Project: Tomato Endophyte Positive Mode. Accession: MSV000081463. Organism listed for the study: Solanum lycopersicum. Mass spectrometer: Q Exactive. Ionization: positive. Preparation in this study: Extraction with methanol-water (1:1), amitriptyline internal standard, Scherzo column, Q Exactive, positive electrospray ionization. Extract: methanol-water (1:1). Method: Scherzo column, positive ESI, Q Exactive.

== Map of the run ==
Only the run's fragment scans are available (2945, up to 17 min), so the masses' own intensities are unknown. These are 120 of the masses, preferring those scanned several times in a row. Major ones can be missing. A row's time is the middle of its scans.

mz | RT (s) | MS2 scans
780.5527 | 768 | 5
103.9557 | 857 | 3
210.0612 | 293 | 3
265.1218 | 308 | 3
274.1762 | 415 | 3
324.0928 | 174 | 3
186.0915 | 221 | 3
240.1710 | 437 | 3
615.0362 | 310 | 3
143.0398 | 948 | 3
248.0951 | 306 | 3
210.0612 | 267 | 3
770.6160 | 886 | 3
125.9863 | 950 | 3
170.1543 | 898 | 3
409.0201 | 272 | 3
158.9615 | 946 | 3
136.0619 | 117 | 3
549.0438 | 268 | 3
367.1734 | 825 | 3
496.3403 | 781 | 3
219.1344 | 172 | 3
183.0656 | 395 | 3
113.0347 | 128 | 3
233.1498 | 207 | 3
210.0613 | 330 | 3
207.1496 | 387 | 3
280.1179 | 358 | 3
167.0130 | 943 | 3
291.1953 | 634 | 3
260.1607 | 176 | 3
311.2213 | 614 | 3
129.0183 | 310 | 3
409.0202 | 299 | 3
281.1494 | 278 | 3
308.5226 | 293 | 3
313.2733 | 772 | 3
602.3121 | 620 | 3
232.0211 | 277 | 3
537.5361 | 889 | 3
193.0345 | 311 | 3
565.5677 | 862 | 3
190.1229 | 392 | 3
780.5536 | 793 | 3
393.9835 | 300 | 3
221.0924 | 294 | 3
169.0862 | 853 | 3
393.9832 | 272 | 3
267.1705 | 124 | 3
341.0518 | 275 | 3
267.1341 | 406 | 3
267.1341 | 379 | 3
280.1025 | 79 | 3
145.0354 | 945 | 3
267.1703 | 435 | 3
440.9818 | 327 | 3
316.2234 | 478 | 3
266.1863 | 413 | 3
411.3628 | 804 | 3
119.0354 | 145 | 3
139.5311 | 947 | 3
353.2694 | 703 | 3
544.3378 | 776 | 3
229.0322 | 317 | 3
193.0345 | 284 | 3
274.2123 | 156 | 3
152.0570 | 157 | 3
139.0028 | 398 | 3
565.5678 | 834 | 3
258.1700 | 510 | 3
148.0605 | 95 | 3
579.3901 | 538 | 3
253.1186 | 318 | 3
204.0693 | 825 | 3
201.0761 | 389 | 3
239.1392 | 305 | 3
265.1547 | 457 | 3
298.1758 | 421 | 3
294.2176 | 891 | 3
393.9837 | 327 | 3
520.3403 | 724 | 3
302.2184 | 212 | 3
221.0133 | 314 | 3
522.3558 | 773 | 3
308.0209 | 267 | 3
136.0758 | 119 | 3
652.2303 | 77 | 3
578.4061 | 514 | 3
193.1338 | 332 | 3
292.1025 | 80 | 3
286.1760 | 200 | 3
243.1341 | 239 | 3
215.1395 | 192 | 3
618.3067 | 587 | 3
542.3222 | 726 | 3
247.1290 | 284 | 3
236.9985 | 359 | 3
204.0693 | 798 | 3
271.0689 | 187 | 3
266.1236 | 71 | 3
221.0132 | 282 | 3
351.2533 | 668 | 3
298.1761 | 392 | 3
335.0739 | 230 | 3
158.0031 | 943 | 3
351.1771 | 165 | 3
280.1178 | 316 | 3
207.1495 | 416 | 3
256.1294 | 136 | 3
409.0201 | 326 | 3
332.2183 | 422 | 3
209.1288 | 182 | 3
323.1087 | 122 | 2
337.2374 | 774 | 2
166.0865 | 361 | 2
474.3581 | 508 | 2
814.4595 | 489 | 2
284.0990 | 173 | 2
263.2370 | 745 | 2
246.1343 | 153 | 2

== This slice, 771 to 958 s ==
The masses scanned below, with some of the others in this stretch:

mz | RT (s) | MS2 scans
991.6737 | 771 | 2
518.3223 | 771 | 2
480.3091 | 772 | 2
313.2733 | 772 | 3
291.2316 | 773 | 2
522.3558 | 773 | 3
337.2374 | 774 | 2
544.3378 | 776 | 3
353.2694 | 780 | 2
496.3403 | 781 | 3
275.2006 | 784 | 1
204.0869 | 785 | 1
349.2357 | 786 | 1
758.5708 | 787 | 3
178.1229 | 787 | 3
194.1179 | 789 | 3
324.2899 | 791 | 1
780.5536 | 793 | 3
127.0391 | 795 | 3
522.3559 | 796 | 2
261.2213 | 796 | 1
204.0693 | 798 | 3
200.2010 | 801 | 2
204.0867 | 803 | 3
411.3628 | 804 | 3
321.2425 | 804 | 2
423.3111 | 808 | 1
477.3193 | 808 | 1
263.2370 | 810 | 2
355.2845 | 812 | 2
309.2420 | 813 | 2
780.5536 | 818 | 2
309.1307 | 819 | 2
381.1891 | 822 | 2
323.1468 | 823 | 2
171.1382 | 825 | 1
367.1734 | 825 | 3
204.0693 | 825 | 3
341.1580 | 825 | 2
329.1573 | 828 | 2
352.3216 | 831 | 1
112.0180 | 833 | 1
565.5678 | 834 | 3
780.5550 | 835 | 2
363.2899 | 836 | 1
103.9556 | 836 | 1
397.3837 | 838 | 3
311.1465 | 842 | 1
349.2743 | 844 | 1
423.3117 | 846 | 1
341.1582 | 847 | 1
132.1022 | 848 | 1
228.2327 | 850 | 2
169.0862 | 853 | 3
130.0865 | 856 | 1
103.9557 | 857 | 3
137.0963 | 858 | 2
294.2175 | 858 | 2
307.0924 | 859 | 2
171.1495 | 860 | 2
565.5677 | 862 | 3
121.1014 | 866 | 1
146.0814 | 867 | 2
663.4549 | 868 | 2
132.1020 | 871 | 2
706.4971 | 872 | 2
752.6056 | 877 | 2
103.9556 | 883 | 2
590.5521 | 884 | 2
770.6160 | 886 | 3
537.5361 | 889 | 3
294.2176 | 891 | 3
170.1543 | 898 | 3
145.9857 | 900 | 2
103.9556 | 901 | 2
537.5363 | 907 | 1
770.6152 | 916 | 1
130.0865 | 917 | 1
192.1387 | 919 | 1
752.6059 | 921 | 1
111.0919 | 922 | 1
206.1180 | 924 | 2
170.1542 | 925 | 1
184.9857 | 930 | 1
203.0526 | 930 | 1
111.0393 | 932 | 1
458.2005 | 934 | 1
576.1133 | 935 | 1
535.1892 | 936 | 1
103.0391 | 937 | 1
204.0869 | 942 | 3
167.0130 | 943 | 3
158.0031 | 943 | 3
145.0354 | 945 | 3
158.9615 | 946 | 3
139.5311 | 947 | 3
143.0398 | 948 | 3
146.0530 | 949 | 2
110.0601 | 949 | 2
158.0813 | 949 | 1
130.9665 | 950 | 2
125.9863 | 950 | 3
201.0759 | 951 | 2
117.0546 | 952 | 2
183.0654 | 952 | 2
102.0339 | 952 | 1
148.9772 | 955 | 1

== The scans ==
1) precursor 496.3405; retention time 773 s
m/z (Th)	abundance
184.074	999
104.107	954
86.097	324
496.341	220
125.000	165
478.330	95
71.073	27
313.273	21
LPC 16:0, C24H50NO7P, [M+H]+; lysophosphatidylcholine by its class-specific fragments.
Peak formulas, by exact mass:
496.341: precursor
478.330: C24H49NO6P+ (loss of H2O)
184.074: C5H15NO4P+
125.000: C2H6O4P+
104.107: C5H14NO+
86.097: C5H12N+

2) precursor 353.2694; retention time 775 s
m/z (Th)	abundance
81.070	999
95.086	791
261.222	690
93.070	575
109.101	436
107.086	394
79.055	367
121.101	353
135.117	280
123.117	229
Tentatively the lipid MG 18:3 (C21H36O4, [M+H]+). (p = 0.57).
Peak formulas, by exact mass:
261.222: C18H29O+ (loss of C3H8O3)
135.117: C10H15+
123.117: C9H15+
121.101: C9H13+
109.101: C8H13+
107.086: C8H11+
95.086: C7H11+
93.070: C7H9+
81.070: C6H9+
79.055: C6H7+

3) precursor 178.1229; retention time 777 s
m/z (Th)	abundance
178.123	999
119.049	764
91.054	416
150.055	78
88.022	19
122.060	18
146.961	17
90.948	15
The ion is C11H16NO+. (p = 1.00).
Possible structures for C11H16NO [M]+ (probability):
[(E)-2-(4-hydroxyphenyl)ethenyl]-trimethylazanium, C[N+](C)(C)C=Cc1ccc(O)cc1, p=0.12
trimethyl(phenacyl)azanium, C[N+](C)(C)CC(=O)c1ccccc1, p=0.10
trimethyl-(4-methylbenzoyl)azanium, Cc1ccc(C(=O)[N+](C)(C)C)cc1, p=0.06
(2-formylphenyl)methyl-trimethylazanium, C[N+](C)(C)Cc1ccccc1C=O, p=0.05
something else, p=0.67
Peak formulas, by exact mass:
178.123: precursor
119.049: C8H7O+ (loss of C3H9N)
91.054: C7H7+ (loss of C4H9NO)

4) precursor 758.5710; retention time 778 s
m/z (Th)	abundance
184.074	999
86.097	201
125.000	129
[M+H]+ of PC 34:2, C42H80NO8P (rule-based lipid annotation).
Peak formulas, by exact mass:
184.074: C5H15NO4P+
125.000: C2H6O4P+
86.097: C5H12N+

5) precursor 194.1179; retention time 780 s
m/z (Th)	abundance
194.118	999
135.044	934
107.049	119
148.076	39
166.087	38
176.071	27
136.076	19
The ion is C11H16NO2+. (p = 0.99).
Peak formulas, by exact mass:
194.118: precursor
166.087: C9H12NO2+ (loss of C2H4)
148.076: C9H10NO+ (loss of C2H6O)
135.044: C8H7O2+ (loss of C3H9N)
107.049: C7H7O+ (loss of C4H9NO)

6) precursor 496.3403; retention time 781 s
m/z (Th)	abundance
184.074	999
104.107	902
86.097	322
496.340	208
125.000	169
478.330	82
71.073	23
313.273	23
Fragments are those of a lysophosphatidylcholine. Mass fits LPC 16:0, C24H50NO7P, as [M+H]+.
Peak formulas, by exact mass:
496.340: precursor
478.330: C24H49NO6P+ (loss of H2O)
184.074: C5H15NO4P+
125.000: C2H6O4P+
104.107: C5H14NO+
86.097: C5H12N+

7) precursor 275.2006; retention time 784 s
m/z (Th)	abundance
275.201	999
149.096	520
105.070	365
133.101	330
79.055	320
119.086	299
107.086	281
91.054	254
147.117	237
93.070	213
The ion is C18H27O2+. (p = 1.00). Likely class: Fatty Acyls.
Peak formulas, by exact mass:
275.201: precursor
149.096: C10H13O+
147.117: C11H15+
133.101: C10H13+
119.086: C9H11+
107.086: C8H11+
105.070: C8H9+
93.070: C7H9+
91.054: C7H7+
79.055: C6H7+

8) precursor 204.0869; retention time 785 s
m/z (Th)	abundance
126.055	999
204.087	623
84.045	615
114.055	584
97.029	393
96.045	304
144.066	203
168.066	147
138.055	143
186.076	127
The ion is C8H14NO5+. (p = 1.00). Likely class: Organooxygen compounds.
Peak formulas, by exact mass:
204.087: precursor
186.076: C8H12NO4+ (loss of H2O)
168.066: C8H10NO3+ (loss of 2 H2O)
144.066: C6H10NO3+ (loss of C2H4O2)
138.055: C7H8NO2+
126.055: C6H8NO2+ (loss of C2H6O3)
114.055: C5H8NO2+ (loss of C3H6O3)
97.029: C5H5O2+
96.045: C5H6NO+
84.045: C4H6NO+

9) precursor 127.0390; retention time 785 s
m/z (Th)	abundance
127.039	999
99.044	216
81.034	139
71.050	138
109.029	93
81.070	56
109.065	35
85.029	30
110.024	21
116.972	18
The ion is C6H7O3+. (p = 1.00).
Peak formulas, by exact mass:
127.039: precursor
109.029: C6H5O2+ (loss of H2O)
99.044: C5H7O2+ (loss of CO)
85.029: C4H5O2+ (loss of C2H2O)
81.034: C5H5O+ (loss of CH2O2)
71.050: C4H7O+ (loss of C2O2)

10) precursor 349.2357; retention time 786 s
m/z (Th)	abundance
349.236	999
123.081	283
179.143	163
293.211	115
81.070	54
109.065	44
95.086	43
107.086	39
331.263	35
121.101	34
Best ion formula, uncertain: C19H34NaO4+. (p = 0.52).
Peak formulas, by exact mass:
349.236: precursor
293.211: C18H29O3+
179.143: C12H19O+
123.081: C8H11O+
121.101: C9H13+
109.065: C7H9O+
107.086: C8H11+
95.086: C7H11+
81.070: C6H9+

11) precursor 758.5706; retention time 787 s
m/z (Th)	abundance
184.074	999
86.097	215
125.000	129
phosphatidylcholine; PC 34:2; C42H80NO8P; [M+H]+.
Peak formulas, by exact mass:
184.074: C5H15NO4P+
125.000: C2H6O4P+
86.097: C5H12N+

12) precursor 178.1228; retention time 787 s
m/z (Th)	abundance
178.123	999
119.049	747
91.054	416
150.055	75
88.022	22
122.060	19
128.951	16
The ion is C11H16NO+. (p = 1.00).
Possible structures for C11H16NO [M]+ (probability):
[(E)-2-(4-hydroxyphenyl)ethenyl]-trimethylazanium, C[N+](C)(C)C=Cc1ccc(O)cc1, p=0.12
trimethyl(phenacyl)azanium, C[N+](C)(C)CC(=O)c1ccccc1, p=0.10
trimethyl-(4-methylbenzoyl)azanium, Cc1ccc(C(=O)[N+](C)(C)C)cc1, p=0.06
(2-formylphenyl)methyl-trimethylazanium, C[N+](C)(C)Cc1ccccc1C=O, p=0.05
something else, p=0.67
Peak formulas, by exact mass:
178.123: precursor
119.049: C8H7O+ (loss of C3H9N)
91.054: C7H7+ (loss of C4H9NO)

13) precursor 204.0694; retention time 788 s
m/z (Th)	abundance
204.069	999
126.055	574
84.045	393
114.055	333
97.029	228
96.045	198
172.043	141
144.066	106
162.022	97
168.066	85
The ion is C8H14NO3S+. (p = 0.95).
Peak formulas, by exact mass:
204.069: precursor
172.043: C7H10NO2S+ (loss of CH4O)
168.066: C8H10NO3+
162.022: C5H8NO3S+ (loss of C3H6)
144.066: C6H10NO3+ (loss of C2H4S)
126.055: C6H8NO2+ (loss of C2H6OS)
114.055: C5H8NO2+ (loss of C3H6OS)
97.029: C5H5O2+
96.045: C5H6NO+
84.045: C4H6NO+

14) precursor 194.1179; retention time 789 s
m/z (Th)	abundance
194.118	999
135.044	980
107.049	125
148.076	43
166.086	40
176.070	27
[M]+ of C11H16NO2; a weak lead is (4-carboxyphenyl)methyl-trimethylazanium, C[N+](C)(C)Cc1ccc(C(=O)O)cc1 or something close to it. (p = 0.52).
Possible structures for C11H16NO2 [M]+ (probability):
(4-carboxyphenyl)methyl-trimethylazanium, C[N+](C)(C)Cc1ccc(C(=O)O)cc1, p=0.45
(3-carboxyphenyl)methyl-trimethylazanium, C[N+](C)(C)Cc1cccc(C(=O)O)c1, p=0.06
something else, p=0.49
Peak formulas, by exact mass:
194.118: precursor
166.086: C9H12NO2+ (loss of C2H4)
148.076: C9H10NO+ (loss of C2H6O)
135.044: C8H7O2+ (loss of C3H9N)
107.049: C7H7O+ (loss of C4H9NO)

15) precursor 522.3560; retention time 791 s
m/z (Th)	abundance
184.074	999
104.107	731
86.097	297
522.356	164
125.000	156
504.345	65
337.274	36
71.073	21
Level 3: LPC 18:1 | C26H52NO7P | [M+H]+.
Peak formulas, by exact mass:
522.356: precursor
504.345: C26H51NO6P+ (loss of H2O)
184.074: C5H15NO4P+
125.000: C2H6O4P+
104.107: C5H14NO+
86.097: C5H12N+

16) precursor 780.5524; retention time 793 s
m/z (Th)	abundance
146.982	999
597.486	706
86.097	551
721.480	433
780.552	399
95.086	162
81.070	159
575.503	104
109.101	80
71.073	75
Likely formula C42H80NO8P ([M+Na]+, ion C42H80NNaO8P+). (p = 0.98). Likely class: Glycerophospholipids.
Peak formulas, by exact mass:
780.552: precursor
721.480: C39H71NaO8P+ (loss of C3H9N)
146.982: C2H5NaO4P+
109.101: C8H13+
95.086: C7H11+
86.097: C5H12N+
81.070: C6H9+

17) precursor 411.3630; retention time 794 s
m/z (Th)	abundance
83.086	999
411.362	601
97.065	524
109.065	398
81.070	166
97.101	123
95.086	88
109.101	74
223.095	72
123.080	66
Likely formula C29H46O ([M+H]+, ion C29H47O+). (p = 0.96). Likely class: Steroids and steroid derivatives.
Possible structures for C29H46O [M+H]+ (probability):
Stigmasta-4,22-dien-3-one, CCC(C=CC(C)C1CCC2C3CCC4=CC(=O)CCC4(C)C3CCC12C)C(C)C, p=0.49
C=C(C)C(C)(C)CCC(C)C1CCC2C3CCC4=CC(=O)CCC4(C)C3CCC12C, p=0.04
CCC(=CCC(C)C)C(C)C1CCC2C3CCC4=CC(=O)CCC4(C)C3CCC12C, p=0.04
something else, p=0.43
Peak formulas, by exact mass:
411.362: precursor
123.080: C8H11O+
109.101: C8H13+
109.065: C7H9O+
97.101: C7H13+
97.065: C6H9O+
95.086: C7H11+
83.086: C6H11+
81.070: C6H9+

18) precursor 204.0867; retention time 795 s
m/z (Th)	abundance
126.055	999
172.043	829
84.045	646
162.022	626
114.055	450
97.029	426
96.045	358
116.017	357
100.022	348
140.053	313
The ion is C8H14NO5+. (p = 0.98).
Possible structures (probability):
CC1=NC2C(O1)OC(CO)C(O)C2O as [M+H]+, p=0.09
C=C(O)NC1C(O)OC(CO)C(O)C1O as [M+H-H2O]+, p=0.05
something else, p=0.86
Peak formulas, by exact mass:
126.055: C6H8NO2+ (loss of C2H6O3)
114.055: C5H8NO2+ (loss of C3H6O3)
97.029: C5H5O2+
96.045: C5H6NO+
84.045: C4H6NO+

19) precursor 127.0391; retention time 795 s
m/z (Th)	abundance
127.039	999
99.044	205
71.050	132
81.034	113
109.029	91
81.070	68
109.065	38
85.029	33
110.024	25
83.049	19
The ion is C6H7O3+. (p = 1.00).
Peak formulas, by exact mass:
127.039: precursor
109.029: C6H5O2+ (loss of H2O)
99.044: C5H7O2+ (loss of CO)
85.029: C4H5O2+ (loss of C2H2O)
83.049: C5H7O+ (loss of CO2)
81.034: C5H5O+ (loss of CH2O2)
71.050: C4H7O+ (loss of C2O2)

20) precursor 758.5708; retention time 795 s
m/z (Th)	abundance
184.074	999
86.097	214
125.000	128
PC 34:2, C42H80NO8P, [M+H]+; phosphatidylcholine by its class-specific fragments. Only the total of carbons and double bonds is known.
Peak formulas, by exact mass:
184.074: C5H15NO4P+
125.000: C2H6O4P+
86.097: C5H12N+

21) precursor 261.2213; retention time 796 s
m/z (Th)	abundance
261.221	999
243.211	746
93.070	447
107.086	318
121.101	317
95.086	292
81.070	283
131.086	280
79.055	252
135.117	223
Tentatively the lipid FA 18:3 (C18H30O2, [M+H-H2O]+). (p = 0.54).
Peak formulas, by exact mass:
261.221: precursor
243.211: C18H27+ (loss of H2O)
135.117: C10H15+
131.086: C10H11+
121.101: C9H13+
107.086: C8H11+
95.086: C7H11+
93.070: C7H9+
81.070: C6H9+
79.055: C6H7+

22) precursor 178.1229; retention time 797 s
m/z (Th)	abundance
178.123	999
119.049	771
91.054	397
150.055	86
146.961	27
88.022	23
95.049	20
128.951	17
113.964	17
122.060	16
The ion is C11H16NO+. (p = 1.00).
Possible structures for C11H16NO [M]+ (probability):
[(E)-2-(4-hydroxyphenyl)ethenyl]-trimethylazanium, C[N+](C)(C)C=Cc1ccc(O)cc1, p=0.12
trimethyl(phenacyl)azanium, C[N+](C)(C)CC(=O)c1ccccc1, p=0.10
trimethyl-(4-methylbenzoyl)azanium, Cc1ccc(C(=O)[N+](C)(C)C)cc1, p=0.06
(2-formylphenyl)methyl-trimethylazanium, C[N+](C)(C)Cc1ccccc1C=O, p=0.05
something else, p=0.67
Peak formulas, by exact mass:
178.123: precursor
119.049: C8H7O+ (loss of C3H9N)
91.054: C7H7+ (loss of C4H9NO)

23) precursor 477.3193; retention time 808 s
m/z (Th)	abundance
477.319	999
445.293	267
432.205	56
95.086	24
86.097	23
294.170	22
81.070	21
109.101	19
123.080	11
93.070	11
Precursor loses CH4O to 445.293. Fragments with one fitting formula: 109.101 C8H13+, 95.086 C7H11+, 86.097 C5H12N+, 81.070 C6H9+.

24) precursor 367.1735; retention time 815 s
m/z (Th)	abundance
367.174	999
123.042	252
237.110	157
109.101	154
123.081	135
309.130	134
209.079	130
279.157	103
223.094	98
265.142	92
Likely formula C17H28O7 ([M+Na]+, ion C17H28NaO7+). (p = 0.76).
Peak formulas, by exact mass:
367.174: precursor
309.130: C14H22NaO6+ (loss of C3H6O)
279.157: C14H24NaO4+ (loss of C3H4O3)
265.142: C13H22NaO4+
237.110: C11H18NaO4+
223.094: C10H16NaO4+
209.079: C9H14NaO4+
123.081: C8H11O+
123.042: C5H8NaO2+
109.101: C8H13+

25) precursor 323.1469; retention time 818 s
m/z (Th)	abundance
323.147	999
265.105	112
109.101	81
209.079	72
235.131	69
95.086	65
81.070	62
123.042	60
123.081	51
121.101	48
Likely formula C15H24O6 ([M+Na]+, ion C15H24NaO6+). (p = 0.80).
Peak formulas, by exact mass:
323.147: precursor
265.105: C12H18NaO5+ (loss of C3H6O)
235.131: C12H20NaO3+ (loss of C3H4O3)
209.079: C9H14NaO4+
123.081: C8H11O+
123.042: C5H8NaO2+
121.101: C9H13+
109.101: C8H13+
95.086: C7H11+
81.070: C6H9+

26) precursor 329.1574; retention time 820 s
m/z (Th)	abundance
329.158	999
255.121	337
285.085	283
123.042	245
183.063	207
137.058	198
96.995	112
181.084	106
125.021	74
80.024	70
Likely formula C14H26O7 ([M+Na]+, ion C14H26NaO7+). (p = 0.79).
Peak formulas, by exact mass:
329.158: precursor
255.121: C11H20NaO5+ (loss of C3H6O2)
183.063: C7H12NaO4+
181.084: C8H14NaO3+
137.058: C6H10NaO2+
125.021: C4H6NaO3+
123.042: C5H8NaO2+

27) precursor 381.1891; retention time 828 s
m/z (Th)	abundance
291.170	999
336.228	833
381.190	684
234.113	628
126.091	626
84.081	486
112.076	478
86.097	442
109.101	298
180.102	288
Fragments with one fitting formula: 126.091 C7H12NO+, 112.076 C6H10NO+, 109.101 C8H13+, 86.097 C5H12N+, 84.081 C5H10N+. Often a marker: 86.097 (leucine or isoleucine immonium), 84.081 (lysine or pipecolate immonium); isomers are possible.

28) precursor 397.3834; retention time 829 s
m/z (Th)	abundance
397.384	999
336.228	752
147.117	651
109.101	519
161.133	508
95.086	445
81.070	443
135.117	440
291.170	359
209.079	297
Best ion formula, uncertain: C29H49+. (p = 0.83).
Peak formulas, by exact mass:
397.384: precursor
161.133: C12H17+
147.117: C11H15+
135.117: C10H15+
109.101: C8H13+
95.086: C7H11+
81.070: C6H9+

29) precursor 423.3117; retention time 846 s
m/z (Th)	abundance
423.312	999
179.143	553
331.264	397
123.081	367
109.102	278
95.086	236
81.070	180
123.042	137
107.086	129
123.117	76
Likely formula C25H42O5 ([M+H]+, ion C25H43O5+). (p = 0.78).
Possible structures for C25H42O5 [M+H]+ (probability):
CCCCCc1oc(C=CCCCCCCCCC(=O)OCC(O)CO)c(C)c1C (in silico), p=0.16
something else, p=0.84
Peak formulas, by exact mass:
423.312: precursor
331.264: C22H35O2+ (loss of C3H8O3)
179.143: C12H19O+
123.117: C9H15+
123.081: C8H11O+
109.102: C8H13+
107.086: C8H11+
95.086: C7H11+
81.070: C6H9+

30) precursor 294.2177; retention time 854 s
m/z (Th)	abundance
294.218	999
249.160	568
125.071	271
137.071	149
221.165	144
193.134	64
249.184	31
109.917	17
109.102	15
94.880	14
Precursor loses C2H7N to 249.160. Ranked ion formulas (unconfirmed): C16H28N3O2+ 0.79. Top candidate: [M+H]+ of C16H27N3O2. Assuming C16H28N3O2+: fragment formulas: 249.160 C14H21N2O2+, 221.165 C13H21N2O+, 193.134 C11H17N2O+, 137.071 C7H9N2O+, 125.071 C6H9N2O+.

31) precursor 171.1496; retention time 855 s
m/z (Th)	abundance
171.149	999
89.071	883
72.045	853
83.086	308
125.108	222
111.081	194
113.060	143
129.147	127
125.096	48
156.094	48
Tentatively 3-Cyclohexyl-1,1-dimethylurea, CN(C)C(=O)NC1CCCCC1 (C9H18N2O, [M+H]+). (p = 0.63).
Possible structures for C9H18N2O [M+H]+ (probability):
3-Cyclohexyl-1,1-dimethylurea, CN(C)C(=O)NC1CCCCC1, p=0.63
something else, p=0.37
Peak formulas, by exact mass:
171.149: precursor
125.108: C7H13N2+ (loss of C2H6O)
125.096: C8H13O+ (loss of CH6N2)
111.081: C7H11O+ (loss of C2H8N2)
89.071: C3H9N2O+ (loss of C6H10)
83.086: C6H11+ (loss of C3H8N2O)
72.045: C3H6NO+ (loss of C6H13N)

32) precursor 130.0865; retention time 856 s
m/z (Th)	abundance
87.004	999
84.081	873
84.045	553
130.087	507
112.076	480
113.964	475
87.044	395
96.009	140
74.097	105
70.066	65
Likely formula C6H11NO2 ([M+H]+, ion C6H12NO2+). (p = 0.86).
Peak formulas, by exact mass:
130.087: precursor
112.076: C6H10NO+ (loss of H2O)
87.044: C4H7O2+ (loss of C2H5N)
84.081: C5H10N+ (loss of CH2O2)
84.045: C4H6NO+ (loss of C2H6O)
74.097: C4H12N+ (loss of C2O2)
70.066: C4H8N+ (loss of C2H4O2)

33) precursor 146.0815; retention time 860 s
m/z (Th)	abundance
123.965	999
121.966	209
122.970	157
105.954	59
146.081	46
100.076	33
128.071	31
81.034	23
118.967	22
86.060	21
Best ion formula, uncertain: C6H12NO3+. This ion alone may not settle the call. Much of the strong signal is not assigned to this ion.

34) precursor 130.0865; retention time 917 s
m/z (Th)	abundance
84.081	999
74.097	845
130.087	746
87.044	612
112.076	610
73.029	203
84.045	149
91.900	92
Likely formula C6H11NO2 ([M+H]+, ion C6H12NO2+). This scan alone may not settle the call. (p = 0.86).
Peak formulas, by exact mass:
130.087: precursor
112.076: C6H10NO+ (loss of H2O)
87.044: C4H7O2+ (loss of C2H5N)
84.081: C5H10N+ (loss of CH2O2)
84.045: C4H6NO+ (loss of C2H6O)
74.097: C4H12N+ (loss of C2O2)
73.029: C3H5O2+ (loss of C3H7N)

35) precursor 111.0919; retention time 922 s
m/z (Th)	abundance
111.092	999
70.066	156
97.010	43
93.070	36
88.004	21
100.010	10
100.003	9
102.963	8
The ion is C6H11N2+. This scan alone may not settle the call. (p = 0.97).
Peak formulas, by exact mass:
111.092: precursor
70.066: C4H8N+ (loss of C2H3N)

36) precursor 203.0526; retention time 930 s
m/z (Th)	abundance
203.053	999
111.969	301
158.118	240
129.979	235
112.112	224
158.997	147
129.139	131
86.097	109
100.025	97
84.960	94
No confident match or formula.

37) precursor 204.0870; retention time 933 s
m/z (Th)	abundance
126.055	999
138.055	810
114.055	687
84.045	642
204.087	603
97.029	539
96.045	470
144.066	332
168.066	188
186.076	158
Likely N-acetylglucosamine, CC(=O)NC1C(O)OC(CO)C(O)C1O or a close isomer (C8H15NO6, [M+H-H2O]+). (p = 0.74). Likely class: Organooxygen compounds.
Possible structures (probability):
N-acetylglucosamine, CC(=O)NC1C(O)OC(CO)C(O)C1O as [M+H-H2O]+, p=0.37
N-Acetyl-D-Mannosamine, CC(=O)NC(C=O)C(O)C(O)C(O)CO as [M+H-H2O]+, p=0.08
CC1=NC2C(O1)OC(CO)C(O)C2O as [M+H]+, p=0.05
CC(=O)NC1C(O)C(O)OC(CO)C1O as [M+H-H2O]+, p=0.03
something else, p=0.47
Peak formulas, by exact mass:
204.087: precursor
186.076: C8H12NO4+ (loss of H2O)
168.066: C8H10NO3+ (loss of 2 H2O)
144.066: C6H10NO3+ (loss of C2H4O2)
138.055: C7H8NO2+
126.055: C6H8NO2+ (loss of C2H6O3)
114.055: C5H8NO2+ (loss of C3H6O3)
97.029: C5H5O2+
96.045: C5H6NO+
84.045: C4H6NO+

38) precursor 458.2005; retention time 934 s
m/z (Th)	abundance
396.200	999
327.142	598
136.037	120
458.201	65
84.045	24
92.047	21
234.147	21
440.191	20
Ranked ion formulas (unconfirmed): C25H32NO5S+ 0.60. Top candidate: [M+H]+ of C25H31NO5S. Assuming C25H32NO5S+: assigned product ions: 396.200 C24H30NO2S+, 327.142 C20H23O2S+.

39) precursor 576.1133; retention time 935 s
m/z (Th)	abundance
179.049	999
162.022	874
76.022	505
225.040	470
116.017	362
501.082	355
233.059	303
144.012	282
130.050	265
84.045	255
Precursor loses C2H5NO2 to 501.082. Fragments with one fitting formula: 130.050 C5H8NO3+, 84.045 C4H6NO+. Often a marker: 84.045 (glutamate or glutamine fragment); isomers are possible.

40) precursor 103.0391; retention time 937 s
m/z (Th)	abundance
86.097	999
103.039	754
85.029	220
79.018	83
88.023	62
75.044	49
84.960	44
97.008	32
Precursor loses H2O to 85.029. Fragments with one fitting formula: 85.029 C4H5O2+.

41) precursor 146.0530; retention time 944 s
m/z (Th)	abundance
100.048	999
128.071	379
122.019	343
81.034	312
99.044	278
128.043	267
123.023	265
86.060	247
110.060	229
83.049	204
The ion is C6H9O4+. The selected precursor is its M+1 isotope peak.

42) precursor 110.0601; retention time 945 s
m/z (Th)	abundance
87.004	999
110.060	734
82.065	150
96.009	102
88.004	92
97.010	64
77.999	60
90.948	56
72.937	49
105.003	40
The ion is C6H8NO+. This scan alone may not settle the call. Much of the strong signal is not assigned to this ion.

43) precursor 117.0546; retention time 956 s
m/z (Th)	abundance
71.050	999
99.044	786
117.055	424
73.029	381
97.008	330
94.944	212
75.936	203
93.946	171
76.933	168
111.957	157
Likely formula C5H8O3 ([M+H]+, ion C5H9O3+). (p = 0.72).
Peak formulas, by exact mass:
117.055: precursor
99.044: C5H7O2+ (loss of H2O)
73.029: C3H5O2+ (loss of C2H4O)
71.050: C4H7O+ (loss of CH2O2)

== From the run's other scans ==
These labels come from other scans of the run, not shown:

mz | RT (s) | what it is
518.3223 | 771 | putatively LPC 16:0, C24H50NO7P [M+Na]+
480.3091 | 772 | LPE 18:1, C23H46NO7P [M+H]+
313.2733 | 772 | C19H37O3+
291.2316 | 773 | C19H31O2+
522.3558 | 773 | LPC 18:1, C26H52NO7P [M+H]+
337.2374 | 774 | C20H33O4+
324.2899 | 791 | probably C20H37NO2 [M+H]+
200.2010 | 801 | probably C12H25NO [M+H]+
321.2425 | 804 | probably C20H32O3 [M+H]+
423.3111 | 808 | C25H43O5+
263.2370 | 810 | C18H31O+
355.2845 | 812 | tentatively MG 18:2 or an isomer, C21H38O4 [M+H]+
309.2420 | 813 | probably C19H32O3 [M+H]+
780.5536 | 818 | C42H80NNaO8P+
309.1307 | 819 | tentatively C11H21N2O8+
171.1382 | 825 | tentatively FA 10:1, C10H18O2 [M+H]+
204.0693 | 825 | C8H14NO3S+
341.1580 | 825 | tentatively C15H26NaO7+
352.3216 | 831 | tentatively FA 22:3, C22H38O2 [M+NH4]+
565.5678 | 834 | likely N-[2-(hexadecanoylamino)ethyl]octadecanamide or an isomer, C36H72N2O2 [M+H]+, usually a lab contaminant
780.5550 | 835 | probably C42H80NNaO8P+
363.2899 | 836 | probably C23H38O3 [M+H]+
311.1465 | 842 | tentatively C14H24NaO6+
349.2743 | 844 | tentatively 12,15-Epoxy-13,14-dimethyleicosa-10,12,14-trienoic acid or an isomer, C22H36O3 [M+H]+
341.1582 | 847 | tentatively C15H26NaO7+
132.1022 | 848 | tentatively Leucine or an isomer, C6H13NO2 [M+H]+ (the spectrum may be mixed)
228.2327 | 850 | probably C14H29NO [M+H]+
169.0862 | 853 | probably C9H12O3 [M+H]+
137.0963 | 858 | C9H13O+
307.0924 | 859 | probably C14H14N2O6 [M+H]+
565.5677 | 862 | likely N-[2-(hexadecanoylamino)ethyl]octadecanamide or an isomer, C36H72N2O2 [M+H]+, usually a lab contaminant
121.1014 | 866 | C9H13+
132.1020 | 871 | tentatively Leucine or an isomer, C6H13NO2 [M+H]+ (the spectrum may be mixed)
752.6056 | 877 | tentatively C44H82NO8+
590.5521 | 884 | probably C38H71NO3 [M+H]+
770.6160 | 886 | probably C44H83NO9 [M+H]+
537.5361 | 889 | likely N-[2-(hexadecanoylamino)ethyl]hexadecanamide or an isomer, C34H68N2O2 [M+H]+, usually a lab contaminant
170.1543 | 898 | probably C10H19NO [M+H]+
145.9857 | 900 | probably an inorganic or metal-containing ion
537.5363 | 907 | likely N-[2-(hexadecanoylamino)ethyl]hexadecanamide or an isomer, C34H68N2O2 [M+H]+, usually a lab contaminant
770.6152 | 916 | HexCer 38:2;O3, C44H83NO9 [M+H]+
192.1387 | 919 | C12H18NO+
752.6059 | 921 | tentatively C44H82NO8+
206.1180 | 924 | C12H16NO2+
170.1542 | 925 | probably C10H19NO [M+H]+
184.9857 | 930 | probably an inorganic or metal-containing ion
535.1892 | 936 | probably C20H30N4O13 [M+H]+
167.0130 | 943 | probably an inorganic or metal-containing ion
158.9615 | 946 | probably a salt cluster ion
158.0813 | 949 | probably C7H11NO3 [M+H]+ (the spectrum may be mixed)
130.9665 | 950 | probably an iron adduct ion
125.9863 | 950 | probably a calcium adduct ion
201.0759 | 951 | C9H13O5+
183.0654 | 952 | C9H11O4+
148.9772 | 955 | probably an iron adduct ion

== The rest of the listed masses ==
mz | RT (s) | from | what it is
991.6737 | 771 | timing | probably [2M+H]+ of the molecule that gives 518.3223 (putatively LPC 16:0)
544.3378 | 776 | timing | probably [M+Na]+ of the molecule that gives 522.3558 (LPC 18:1)
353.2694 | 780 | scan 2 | tentatively MG 18:3, C21H36O4 [M+H]+
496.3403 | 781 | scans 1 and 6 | LPC 16:0, C24H50NO7P [M+H]+
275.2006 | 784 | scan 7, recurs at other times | C18H27O2+ (perhaps background, or a peak's tail)
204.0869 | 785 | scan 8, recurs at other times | C8H14NO5+ (perhaps background, or a peak's tail)
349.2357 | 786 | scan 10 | tentatively C19H34NaO4+
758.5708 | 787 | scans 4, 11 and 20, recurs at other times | PC 34:2, C42H80NO8P [M+H]+ (perhaps background, or a peak's tail)
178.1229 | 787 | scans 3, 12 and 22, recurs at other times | C11H16NO+ (perhaps background, or a peak's tail)
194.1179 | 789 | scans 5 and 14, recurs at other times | tentatively (4-carboxyphenyl)methyl-trimethylazanium or an isomer, C11H16NO2 [M]+, usually a lab contaminant (perhaps background, or a peak's tail)
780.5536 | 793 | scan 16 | probably C42H80NO8P [M+Na]+
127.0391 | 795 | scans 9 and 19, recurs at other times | C6H7O3+ (perhaps background, or a peak's tail)
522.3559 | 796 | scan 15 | LPC 18:1, C26H52NO7P [M+H]+
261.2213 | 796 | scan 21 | tentatively FA 18:3, C18H30O2 [M+H-H2O]+
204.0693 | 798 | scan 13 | C8H14NO3S+
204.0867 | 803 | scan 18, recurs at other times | C8H14NO5+ (perhaps background, or a peak's tail)
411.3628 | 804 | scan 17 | probably C29H46O [M+H]+
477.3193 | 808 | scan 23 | no label
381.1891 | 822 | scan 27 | no label
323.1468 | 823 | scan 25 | probably C15H24O6 [M+Na]+
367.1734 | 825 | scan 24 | probably C17H28O7 [M+Na]+
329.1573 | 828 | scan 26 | probably C14H26O7 [M+Na]+
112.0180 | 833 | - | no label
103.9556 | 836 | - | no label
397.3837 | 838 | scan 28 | tentatively C29H49+
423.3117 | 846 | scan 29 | probably C25H42O5 [M+H]+
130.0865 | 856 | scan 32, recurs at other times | probably C6H11NO2 [M+H]+ (perhaps background, or a peak's tail)
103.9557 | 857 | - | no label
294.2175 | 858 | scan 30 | no label
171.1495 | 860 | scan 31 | tentatively 3-Cyclohexyl-1,1-dimethylurea, C9H18N2O [M+H]+
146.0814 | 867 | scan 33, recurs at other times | tentatively C6H12NO3+ (the spectrum may be mixed) (perhaps background, or a peak's tail)
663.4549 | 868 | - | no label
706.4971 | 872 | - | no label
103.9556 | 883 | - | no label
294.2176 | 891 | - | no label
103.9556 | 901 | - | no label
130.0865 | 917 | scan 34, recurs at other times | probably C6H11NO2 [M+H]+ (perhaps background, or a peak's tail)
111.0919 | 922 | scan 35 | probably C6H11N2+
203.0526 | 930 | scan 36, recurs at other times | no label (perhaps background, or a peak's tail)
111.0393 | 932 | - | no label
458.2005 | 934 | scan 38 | no label
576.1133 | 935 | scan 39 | no label
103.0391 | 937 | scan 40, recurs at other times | no label (perhaps background, or a peak's tail)
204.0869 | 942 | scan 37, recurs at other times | likely N-acetylglucosamine or an isomer, C8H15NO6 [M+H-H2O]+ (perhaps background, or a peak's tail)
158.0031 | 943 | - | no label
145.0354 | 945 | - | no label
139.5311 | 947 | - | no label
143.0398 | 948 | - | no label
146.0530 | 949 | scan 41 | perhaps an isotope peak of C6H9O4+
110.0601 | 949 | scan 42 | probably C6H8NO+ (the spectrum may be mixed)
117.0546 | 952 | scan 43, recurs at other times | probably C5H8O3 [M+H]+ (perhaps background, or a peak's tail)
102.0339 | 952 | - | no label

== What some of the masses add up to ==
- At 771 s, 2 masses probably come from one molecule, putatively LPC 16:0 (C24H50NO7P): 518.3223 [M+Na]+ and 991.6737 [2M+H]+.
- At 773 s, 2 masses probably come from one molecule, LPC 18:1 (C26H52NO7P): 522.3558 [M+H]+ and 544.3378 [M+Na]+.